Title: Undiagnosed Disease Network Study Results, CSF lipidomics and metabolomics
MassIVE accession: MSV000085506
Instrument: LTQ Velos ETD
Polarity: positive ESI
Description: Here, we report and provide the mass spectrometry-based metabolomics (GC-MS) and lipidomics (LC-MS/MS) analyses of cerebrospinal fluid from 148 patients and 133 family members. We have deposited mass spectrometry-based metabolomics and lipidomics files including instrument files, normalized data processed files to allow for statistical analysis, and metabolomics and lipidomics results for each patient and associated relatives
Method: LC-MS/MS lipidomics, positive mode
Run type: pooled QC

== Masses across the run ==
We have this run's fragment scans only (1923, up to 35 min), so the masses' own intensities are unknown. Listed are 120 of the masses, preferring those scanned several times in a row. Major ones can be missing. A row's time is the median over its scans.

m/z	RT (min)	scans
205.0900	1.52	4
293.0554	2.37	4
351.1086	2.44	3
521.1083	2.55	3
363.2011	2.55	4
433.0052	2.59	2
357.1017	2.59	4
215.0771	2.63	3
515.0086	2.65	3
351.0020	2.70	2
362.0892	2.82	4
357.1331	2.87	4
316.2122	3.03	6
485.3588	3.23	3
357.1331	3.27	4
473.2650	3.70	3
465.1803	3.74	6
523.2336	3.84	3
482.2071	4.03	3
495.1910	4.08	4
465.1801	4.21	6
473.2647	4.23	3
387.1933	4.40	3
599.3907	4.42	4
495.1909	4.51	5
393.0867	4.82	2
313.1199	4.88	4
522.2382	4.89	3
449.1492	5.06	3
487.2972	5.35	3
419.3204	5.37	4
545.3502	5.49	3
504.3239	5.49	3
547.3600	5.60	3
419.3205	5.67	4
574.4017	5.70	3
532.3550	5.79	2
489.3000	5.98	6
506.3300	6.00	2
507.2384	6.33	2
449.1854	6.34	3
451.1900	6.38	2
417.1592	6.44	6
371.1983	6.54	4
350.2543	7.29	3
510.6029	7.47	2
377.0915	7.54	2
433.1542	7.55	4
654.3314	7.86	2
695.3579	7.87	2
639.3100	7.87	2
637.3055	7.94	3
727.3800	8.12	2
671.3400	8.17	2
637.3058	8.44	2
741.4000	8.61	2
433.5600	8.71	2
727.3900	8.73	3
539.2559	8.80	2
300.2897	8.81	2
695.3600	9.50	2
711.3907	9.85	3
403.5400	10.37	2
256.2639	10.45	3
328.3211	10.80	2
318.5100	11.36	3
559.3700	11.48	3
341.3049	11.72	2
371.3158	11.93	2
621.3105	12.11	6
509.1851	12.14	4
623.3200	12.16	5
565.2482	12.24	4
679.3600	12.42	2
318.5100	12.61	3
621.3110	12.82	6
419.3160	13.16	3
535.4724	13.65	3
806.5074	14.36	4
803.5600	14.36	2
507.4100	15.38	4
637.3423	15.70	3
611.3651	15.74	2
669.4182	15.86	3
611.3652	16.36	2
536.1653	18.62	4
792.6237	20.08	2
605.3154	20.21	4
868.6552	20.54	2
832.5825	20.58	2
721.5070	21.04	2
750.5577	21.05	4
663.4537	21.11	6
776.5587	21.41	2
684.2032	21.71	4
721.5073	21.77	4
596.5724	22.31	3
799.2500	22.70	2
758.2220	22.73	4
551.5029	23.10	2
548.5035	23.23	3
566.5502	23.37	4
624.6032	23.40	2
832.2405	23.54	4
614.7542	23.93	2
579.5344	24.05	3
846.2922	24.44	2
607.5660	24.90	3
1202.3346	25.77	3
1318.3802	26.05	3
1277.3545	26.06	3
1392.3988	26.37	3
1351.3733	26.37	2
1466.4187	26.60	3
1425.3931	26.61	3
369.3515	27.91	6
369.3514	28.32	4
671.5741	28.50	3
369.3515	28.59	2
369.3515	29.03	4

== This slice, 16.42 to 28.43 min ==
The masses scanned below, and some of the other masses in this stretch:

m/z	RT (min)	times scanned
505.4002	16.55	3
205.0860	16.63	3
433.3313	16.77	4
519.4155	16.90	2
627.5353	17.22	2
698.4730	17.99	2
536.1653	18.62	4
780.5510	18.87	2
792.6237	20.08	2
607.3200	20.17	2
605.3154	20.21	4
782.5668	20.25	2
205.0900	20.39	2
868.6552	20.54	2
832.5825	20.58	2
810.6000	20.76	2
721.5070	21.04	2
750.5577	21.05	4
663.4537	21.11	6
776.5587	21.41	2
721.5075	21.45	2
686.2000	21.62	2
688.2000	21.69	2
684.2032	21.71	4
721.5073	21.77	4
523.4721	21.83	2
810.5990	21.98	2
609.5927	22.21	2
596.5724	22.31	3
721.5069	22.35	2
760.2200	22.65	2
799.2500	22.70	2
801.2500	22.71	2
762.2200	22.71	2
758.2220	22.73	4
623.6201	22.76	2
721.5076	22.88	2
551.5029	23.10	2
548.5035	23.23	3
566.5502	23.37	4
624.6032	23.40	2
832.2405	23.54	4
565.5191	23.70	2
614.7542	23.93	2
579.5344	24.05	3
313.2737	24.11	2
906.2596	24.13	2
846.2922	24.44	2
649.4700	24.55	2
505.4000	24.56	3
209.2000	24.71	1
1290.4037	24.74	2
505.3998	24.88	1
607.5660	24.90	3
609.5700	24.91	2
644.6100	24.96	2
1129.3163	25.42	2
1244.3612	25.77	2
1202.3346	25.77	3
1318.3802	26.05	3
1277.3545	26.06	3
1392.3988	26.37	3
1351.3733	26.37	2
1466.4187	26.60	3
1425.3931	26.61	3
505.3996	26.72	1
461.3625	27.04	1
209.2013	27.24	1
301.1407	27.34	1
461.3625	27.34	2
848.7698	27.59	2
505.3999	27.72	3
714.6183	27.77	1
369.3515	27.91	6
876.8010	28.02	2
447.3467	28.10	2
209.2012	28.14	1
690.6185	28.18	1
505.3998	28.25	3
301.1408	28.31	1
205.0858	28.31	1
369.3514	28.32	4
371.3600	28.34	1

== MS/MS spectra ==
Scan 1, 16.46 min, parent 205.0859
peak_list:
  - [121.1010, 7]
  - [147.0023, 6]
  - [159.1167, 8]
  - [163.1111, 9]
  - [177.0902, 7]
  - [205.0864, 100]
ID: Tentative composition C12H13O3+.

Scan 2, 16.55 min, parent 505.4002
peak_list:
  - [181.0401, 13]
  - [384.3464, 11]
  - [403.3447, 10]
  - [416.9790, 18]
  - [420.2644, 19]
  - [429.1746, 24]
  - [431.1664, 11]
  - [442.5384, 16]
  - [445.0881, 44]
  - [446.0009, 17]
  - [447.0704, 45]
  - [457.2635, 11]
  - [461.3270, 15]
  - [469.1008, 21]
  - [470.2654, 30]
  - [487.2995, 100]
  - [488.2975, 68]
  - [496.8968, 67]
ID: Tentative composition C30H53N2O4+. A better scan would help confirm this. Much of the strong signal is not assigned to this ion.

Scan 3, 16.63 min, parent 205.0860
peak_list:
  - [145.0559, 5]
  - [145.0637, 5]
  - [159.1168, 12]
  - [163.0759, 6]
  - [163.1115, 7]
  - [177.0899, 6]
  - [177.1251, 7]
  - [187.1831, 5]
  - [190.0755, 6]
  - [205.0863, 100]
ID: Tentative composition C12H13O3+.

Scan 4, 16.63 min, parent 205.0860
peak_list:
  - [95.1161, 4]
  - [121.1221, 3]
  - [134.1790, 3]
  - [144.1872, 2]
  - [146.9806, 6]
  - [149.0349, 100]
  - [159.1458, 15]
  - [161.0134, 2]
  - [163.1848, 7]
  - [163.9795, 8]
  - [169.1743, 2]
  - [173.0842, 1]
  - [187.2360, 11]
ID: Tentative composition C12H13O3+. A better scan would help confirm this. Much of the strong signal is not assigned to this ion.

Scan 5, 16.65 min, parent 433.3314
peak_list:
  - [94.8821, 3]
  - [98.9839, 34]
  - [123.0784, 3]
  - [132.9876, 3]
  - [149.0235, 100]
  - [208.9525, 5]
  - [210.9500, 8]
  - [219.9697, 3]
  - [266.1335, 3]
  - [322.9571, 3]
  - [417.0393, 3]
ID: Tentative composition C27H45O4+.
Annotated peaks: 149.0235 = C8H5O3+
Candidates for C27H44O4 [M+H]+, with the chance of each: 0.16 2-O-decyl 1-O-nonyl benzene-1,2-dicarboxylate, CCCCCCCCCCOC(=O)c1ccccc1C(=O)OCCCCCCCCC | 0.84 other

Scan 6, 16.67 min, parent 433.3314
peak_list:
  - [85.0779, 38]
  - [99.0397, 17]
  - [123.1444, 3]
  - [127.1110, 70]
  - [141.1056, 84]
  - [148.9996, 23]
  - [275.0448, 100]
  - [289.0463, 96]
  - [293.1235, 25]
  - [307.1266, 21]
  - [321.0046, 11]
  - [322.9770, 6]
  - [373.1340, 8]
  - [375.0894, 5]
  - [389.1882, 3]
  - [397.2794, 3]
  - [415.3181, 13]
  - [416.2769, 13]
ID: Tentative composition C27H45O4+. Much of the strong signal is not assigned to this ion.

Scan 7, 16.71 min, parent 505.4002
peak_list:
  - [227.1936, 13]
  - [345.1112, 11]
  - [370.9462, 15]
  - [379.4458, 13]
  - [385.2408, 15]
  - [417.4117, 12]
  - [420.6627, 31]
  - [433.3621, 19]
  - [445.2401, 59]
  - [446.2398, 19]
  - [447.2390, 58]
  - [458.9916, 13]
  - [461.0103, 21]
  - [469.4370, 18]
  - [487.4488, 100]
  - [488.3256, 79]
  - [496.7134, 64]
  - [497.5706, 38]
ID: Tentative composition C30H53N2O4+. A better scan would help confirm this. Much of the strong signal is not assigned to this ion.

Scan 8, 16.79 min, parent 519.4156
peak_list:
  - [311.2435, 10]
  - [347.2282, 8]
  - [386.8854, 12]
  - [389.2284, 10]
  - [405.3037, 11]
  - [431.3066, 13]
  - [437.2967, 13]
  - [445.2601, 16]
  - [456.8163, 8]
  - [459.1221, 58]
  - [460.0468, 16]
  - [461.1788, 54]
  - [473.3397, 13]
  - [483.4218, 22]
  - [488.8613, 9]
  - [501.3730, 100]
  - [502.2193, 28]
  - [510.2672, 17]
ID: Tentative composition C31H55N2O4+. A better scan would help confirm this. Much of the strong signal is not assigned to this ion.

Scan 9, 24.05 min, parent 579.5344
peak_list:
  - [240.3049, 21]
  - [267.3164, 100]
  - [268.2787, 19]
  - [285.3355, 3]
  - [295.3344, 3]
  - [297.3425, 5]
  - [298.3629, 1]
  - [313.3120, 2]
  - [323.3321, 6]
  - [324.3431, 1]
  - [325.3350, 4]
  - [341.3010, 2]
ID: Composition C37H71O4+; not identified further. A better scan would help confirm this.

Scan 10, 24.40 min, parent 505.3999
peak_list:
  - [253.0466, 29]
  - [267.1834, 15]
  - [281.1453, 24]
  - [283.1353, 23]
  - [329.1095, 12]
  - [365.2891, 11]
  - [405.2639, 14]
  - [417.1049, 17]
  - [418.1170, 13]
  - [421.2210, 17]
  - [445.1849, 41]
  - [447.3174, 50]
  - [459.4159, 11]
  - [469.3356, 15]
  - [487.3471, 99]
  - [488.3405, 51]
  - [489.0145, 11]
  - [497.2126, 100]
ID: Tentative composition C30H53N2O4+. A better scan would help confirm this.

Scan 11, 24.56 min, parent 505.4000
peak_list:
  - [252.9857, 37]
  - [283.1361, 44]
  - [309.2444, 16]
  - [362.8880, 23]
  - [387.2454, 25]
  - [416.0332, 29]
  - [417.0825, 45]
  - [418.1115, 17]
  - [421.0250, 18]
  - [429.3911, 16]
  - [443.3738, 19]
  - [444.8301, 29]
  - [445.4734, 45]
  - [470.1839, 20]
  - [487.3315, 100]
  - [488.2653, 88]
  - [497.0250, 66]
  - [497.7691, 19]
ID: Tentative composition C30H53N2O4+. A better scan would help confirm this.

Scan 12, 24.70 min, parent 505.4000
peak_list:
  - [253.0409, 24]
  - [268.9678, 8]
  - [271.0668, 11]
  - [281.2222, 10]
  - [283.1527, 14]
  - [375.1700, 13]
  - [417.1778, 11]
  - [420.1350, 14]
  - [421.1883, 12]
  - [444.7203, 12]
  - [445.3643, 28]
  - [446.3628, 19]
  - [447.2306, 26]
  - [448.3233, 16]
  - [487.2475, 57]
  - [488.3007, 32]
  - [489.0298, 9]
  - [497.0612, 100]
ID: Tentative composition C30H53N2O4+. A better scan would help confirm this.

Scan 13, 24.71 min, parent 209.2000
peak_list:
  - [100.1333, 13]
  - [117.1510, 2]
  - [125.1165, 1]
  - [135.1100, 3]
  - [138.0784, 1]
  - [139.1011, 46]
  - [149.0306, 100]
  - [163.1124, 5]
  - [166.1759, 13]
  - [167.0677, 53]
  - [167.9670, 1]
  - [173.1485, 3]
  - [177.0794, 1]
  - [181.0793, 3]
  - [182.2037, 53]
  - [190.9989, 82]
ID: Reads as siloxane background ion. A better scan would help confirm this.

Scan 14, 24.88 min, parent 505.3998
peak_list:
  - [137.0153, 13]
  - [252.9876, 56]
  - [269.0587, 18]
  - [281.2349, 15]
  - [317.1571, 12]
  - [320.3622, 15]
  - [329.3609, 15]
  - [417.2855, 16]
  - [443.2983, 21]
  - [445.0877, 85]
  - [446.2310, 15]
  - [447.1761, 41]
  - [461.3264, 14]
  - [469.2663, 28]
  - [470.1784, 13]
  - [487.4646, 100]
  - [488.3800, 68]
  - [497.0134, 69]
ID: Tentative composition C30H53N2O4+. A better scan would help confirm this.

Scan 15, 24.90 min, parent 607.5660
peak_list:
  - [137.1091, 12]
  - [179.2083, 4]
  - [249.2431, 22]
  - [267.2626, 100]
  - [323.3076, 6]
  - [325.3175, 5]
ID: Composition C39H75O4+; not identified further. A better scan would help confirm this.

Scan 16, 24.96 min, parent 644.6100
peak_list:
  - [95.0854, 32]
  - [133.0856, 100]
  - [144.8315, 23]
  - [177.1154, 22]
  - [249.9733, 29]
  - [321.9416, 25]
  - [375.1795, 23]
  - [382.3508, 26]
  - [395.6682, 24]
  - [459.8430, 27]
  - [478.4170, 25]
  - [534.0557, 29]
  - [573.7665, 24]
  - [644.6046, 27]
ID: Tentative composition C39H80NO5+. The selected precursor is its M+2 isotope peak.

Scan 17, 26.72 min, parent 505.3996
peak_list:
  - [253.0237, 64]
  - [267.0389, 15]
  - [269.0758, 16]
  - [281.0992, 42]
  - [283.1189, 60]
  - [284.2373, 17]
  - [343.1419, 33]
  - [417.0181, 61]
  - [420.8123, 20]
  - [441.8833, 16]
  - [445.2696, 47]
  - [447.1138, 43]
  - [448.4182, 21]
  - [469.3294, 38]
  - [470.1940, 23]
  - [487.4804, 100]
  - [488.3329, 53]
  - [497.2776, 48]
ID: Tentative composition C30H53N2O4+. A better scan would help confirm this. Much of the strong signal is not assigned to this ion.

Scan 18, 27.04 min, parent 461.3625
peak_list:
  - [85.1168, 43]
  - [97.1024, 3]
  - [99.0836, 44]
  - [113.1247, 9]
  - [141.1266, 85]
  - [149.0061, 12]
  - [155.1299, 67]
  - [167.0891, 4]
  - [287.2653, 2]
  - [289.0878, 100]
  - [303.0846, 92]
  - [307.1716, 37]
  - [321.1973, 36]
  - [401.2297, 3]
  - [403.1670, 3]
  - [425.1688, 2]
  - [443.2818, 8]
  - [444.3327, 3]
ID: Tentative composition C29H49O4+. This ion alone may not settle the call. Much of the strong signal is not assigned to this ion.

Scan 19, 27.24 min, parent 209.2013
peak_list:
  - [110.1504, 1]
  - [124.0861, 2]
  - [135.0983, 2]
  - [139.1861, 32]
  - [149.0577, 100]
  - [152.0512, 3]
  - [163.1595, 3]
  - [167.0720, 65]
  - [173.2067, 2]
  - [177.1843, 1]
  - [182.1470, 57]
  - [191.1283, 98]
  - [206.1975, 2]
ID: Tentative composition C13H25N2+. A better scan would help confirm this. Much of the strong signal is not assigned to this ion.

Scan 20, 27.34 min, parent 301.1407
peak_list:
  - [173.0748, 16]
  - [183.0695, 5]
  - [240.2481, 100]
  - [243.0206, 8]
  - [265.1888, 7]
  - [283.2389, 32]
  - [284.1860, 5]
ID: Composition C16H22NaO4+; not identified further. A better scan would help confirm this.

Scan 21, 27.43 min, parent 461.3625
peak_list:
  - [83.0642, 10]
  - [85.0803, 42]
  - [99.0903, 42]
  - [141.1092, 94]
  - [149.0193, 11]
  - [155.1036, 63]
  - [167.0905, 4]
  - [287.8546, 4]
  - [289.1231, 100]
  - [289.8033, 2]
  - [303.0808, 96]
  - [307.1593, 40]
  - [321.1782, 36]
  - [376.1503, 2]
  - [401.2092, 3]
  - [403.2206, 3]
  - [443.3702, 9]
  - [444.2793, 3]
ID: Tentative composition C29H49O4+. This ion alone may not settle the call. Much of the strong signal is not assigned to this ion.

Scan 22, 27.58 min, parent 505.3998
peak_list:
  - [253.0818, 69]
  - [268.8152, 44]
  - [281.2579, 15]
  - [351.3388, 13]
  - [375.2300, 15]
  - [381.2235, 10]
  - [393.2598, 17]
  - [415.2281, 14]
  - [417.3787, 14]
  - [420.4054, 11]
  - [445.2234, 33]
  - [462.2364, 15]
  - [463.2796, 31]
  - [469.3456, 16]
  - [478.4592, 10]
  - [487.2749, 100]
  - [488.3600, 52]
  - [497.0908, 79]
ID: Tentative composition C30H53N2O4+. A better scan would help confirm this.

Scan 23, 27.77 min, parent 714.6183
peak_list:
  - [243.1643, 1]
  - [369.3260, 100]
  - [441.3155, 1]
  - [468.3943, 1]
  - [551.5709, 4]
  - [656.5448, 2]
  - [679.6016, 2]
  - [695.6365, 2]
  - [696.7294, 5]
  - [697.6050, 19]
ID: Tentative composition C49H80NO2+. A better scan would help confirm this. Much of the strong signal is not assigned to this ion.

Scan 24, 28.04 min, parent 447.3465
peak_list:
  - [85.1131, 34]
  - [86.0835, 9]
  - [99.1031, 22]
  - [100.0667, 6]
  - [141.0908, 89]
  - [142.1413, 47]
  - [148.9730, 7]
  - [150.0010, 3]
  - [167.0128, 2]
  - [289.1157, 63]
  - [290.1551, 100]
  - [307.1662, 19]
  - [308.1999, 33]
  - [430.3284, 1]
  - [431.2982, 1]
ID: Tentative composition C28H47O4+. A better scan would help confirm this. Much of the strong signal is not assigned to this ion.

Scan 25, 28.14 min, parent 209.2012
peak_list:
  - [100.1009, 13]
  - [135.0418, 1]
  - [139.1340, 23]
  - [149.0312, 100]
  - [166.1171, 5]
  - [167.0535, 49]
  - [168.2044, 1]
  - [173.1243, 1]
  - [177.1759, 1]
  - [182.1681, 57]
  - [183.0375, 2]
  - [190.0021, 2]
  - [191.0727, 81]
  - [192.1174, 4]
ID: Composition C13H25N2+; not identified further. A better scan would help confirm this. Much of the strong signal is not assigned to this ion.

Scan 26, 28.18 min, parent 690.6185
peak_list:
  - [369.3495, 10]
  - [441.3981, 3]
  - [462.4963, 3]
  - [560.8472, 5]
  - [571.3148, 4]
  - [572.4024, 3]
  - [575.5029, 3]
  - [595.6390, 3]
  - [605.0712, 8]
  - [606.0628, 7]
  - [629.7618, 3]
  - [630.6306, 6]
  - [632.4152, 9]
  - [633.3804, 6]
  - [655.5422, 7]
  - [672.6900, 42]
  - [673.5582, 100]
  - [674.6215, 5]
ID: Tentative composition C47H80NO2+.

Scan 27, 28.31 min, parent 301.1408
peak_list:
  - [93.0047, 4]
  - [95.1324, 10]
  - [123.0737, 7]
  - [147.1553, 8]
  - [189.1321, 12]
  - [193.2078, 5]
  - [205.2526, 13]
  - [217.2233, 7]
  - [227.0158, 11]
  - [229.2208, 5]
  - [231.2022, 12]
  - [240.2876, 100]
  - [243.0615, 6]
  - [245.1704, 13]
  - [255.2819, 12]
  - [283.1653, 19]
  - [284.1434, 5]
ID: Composition C16H22NaO4+; not identified further. This ion alone may not settle the call.

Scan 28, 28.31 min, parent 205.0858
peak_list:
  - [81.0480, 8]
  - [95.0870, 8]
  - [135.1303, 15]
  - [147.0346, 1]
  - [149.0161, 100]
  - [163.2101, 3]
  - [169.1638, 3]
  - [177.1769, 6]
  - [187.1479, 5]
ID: Tentative composition C12H13O3+. Much of the strong signal is not assigned to this ion.

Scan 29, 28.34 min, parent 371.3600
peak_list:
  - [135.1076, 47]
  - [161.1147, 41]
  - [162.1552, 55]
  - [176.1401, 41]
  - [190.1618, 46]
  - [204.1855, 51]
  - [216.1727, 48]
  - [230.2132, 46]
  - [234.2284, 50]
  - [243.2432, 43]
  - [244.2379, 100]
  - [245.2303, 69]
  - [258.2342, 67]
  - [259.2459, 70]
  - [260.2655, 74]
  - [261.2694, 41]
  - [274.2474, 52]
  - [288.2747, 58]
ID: No formula scored well. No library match.

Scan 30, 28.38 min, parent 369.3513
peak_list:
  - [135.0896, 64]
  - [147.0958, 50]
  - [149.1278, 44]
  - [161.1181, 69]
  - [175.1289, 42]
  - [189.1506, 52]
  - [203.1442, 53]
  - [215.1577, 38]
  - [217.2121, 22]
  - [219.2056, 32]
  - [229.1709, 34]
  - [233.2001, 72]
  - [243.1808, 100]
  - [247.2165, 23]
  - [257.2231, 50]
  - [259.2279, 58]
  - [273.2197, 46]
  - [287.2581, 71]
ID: Composition C27H45+; not identified further. A better scan would help confirm this. Much of the strong signal is not assigned to this ion.

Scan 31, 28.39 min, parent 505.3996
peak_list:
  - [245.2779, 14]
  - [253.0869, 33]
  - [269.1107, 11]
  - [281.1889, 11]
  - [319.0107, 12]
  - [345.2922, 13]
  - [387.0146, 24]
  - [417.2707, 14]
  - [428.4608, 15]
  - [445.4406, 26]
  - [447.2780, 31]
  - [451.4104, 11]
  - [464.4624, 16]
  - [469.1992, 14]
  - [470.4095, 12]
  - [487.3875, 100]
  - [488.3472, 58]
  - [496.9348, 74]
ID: Tentative composition C30H53N2O4+.

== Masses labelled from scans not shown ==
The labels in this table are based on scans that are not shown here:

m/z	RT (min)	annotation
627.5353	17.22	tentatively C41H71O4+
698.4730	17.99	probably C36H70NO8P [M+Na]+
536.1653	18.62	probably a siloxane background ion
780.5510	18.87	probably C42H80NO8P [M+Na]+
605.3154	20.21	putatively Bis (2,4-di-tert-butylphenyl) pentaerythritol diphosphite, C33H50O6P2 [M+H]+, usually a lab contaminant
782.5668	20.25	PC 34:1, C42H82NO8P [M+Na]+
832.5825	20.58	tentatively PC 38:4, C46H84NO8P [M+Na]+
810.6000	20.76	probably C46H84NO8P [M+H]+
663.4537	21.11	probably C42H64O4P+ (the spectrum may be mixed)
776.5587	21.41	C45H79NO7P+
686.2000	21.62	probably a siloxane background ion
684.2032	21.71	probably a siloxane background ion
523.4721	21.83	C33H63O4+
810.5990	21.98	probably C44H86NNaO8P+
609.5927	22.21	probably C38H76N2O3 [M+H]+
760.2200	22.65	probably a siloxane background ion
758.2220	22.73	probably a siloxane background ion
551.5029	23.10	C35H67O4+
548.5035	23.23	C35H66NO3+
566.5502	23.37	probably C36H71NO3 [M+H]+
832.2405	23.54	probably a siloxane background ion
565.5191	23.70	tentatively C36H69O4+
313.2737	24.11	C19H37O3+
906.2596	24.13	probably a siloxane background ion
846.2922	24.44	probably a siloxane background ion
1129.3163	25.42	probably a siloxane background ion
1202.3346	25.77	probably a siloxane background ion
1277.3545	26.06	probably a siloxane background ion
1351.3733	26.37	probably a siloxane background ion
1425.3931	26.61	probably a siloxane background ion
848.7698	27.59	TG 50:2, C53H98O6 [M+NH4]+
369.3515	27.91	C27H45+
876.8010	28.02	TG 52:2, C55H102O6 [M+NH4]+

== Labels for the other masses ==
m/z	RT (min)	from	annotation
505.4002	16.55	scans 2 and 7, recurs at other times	tentatively C30H53N2O4+ (the spectrum may be mixed) (perhaps background, or a peak's tail)
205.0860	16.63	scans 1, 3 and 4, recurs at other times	tentatively C12H13O3+ (perhaps background, or a peak's tail)
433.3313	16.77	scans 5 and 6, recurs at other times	tentatively C27H45O4+ (perhaps background, or a peak's tail)
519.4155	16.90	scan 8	tentatively C31H55N2O4+ (the spectrum may be mixed)
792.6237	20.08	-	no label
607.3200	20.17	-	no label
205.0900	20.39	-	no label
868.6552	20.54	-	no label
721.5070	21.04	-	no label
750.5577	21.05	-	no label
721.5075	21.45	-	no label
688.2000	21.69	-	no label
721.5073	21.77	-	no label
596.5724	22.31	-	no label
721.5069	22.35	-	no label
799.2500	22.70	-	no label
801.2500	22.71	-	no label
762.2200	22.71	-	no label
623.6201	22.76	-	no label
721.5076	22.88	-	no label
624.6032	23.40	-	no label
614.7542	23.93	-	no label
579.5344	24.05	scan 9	probably C37H71O4+
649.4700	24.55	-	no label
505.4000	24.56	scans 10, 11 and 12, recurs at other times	tentatively C30H53N2O4+ (perhaps background, or a peak's tail)
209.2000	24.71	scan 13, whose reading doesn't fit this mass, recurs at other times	no label (perhaps background, or a peak's tail)
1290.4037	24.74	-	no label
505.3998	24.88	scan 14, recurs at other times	tentatively C30H53N2O4+ (perhaps background, or a peak's tail)
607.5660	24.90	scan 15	probably C39H75O4+
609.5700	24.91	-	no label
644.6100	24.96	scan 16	perhaps an isotope peak of C39H80NO5+
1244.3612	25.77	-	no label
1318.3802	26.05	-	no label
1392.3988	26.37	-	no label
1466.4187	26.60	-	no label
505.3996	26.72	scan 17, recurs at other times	tentatively C30H53N2O4+ (the spectrum may be mixed) (perhaps background, or a peak's tail)
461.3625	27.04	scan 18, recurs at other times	tentatively C29H49O4+ (the spectrum may be mixed) (perhaps background, or a peak's tail)
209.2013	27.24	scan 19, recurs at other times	tentatively C13H25N2+ (the spectrum may be mixed) (perhaps background, or a peak's tail)
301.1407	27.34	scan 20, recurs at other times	probably C16H22NaO4+ (perhaps background, or a peak's tail)
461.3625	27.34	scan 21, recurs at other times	tentatively C29H49O4+ (the spectrum may be mixed) (perhaps background, or a peak's tail)
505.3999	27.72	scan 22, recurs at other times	tentatively C30H53N2O4+ (perhaps background, or a peak's tail)
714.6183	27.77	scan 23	tentatively C49H80NO2+ (the spectrum may be mixed)
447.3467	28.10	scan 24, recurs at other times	tentatively C28H47O4+ (the spectrum may be mixed) (perhaps background, or a peak's tail)
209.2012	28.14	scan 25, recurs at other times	probably C13H25N2+ (the spectrum may be mixed) (perhaps background, or a peak's tail)
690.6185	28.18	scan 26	tentatively C47H80NO2+
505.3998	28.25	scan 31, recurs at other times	tentatively C30H53N2O4+ (perhaps background, or a peak's tail)
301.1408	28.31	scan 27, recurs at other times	probably C16H22NaO4+ (perhaps background, or a peak's tail)
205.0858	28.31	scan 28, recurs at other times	tentatively C12H13O3+ (the spectrum may be mixed) (perhaps background, or a peak's tail)
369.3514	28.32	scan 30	probably C27H45+ (the spectrum may be mixed)
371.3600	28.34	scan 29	no label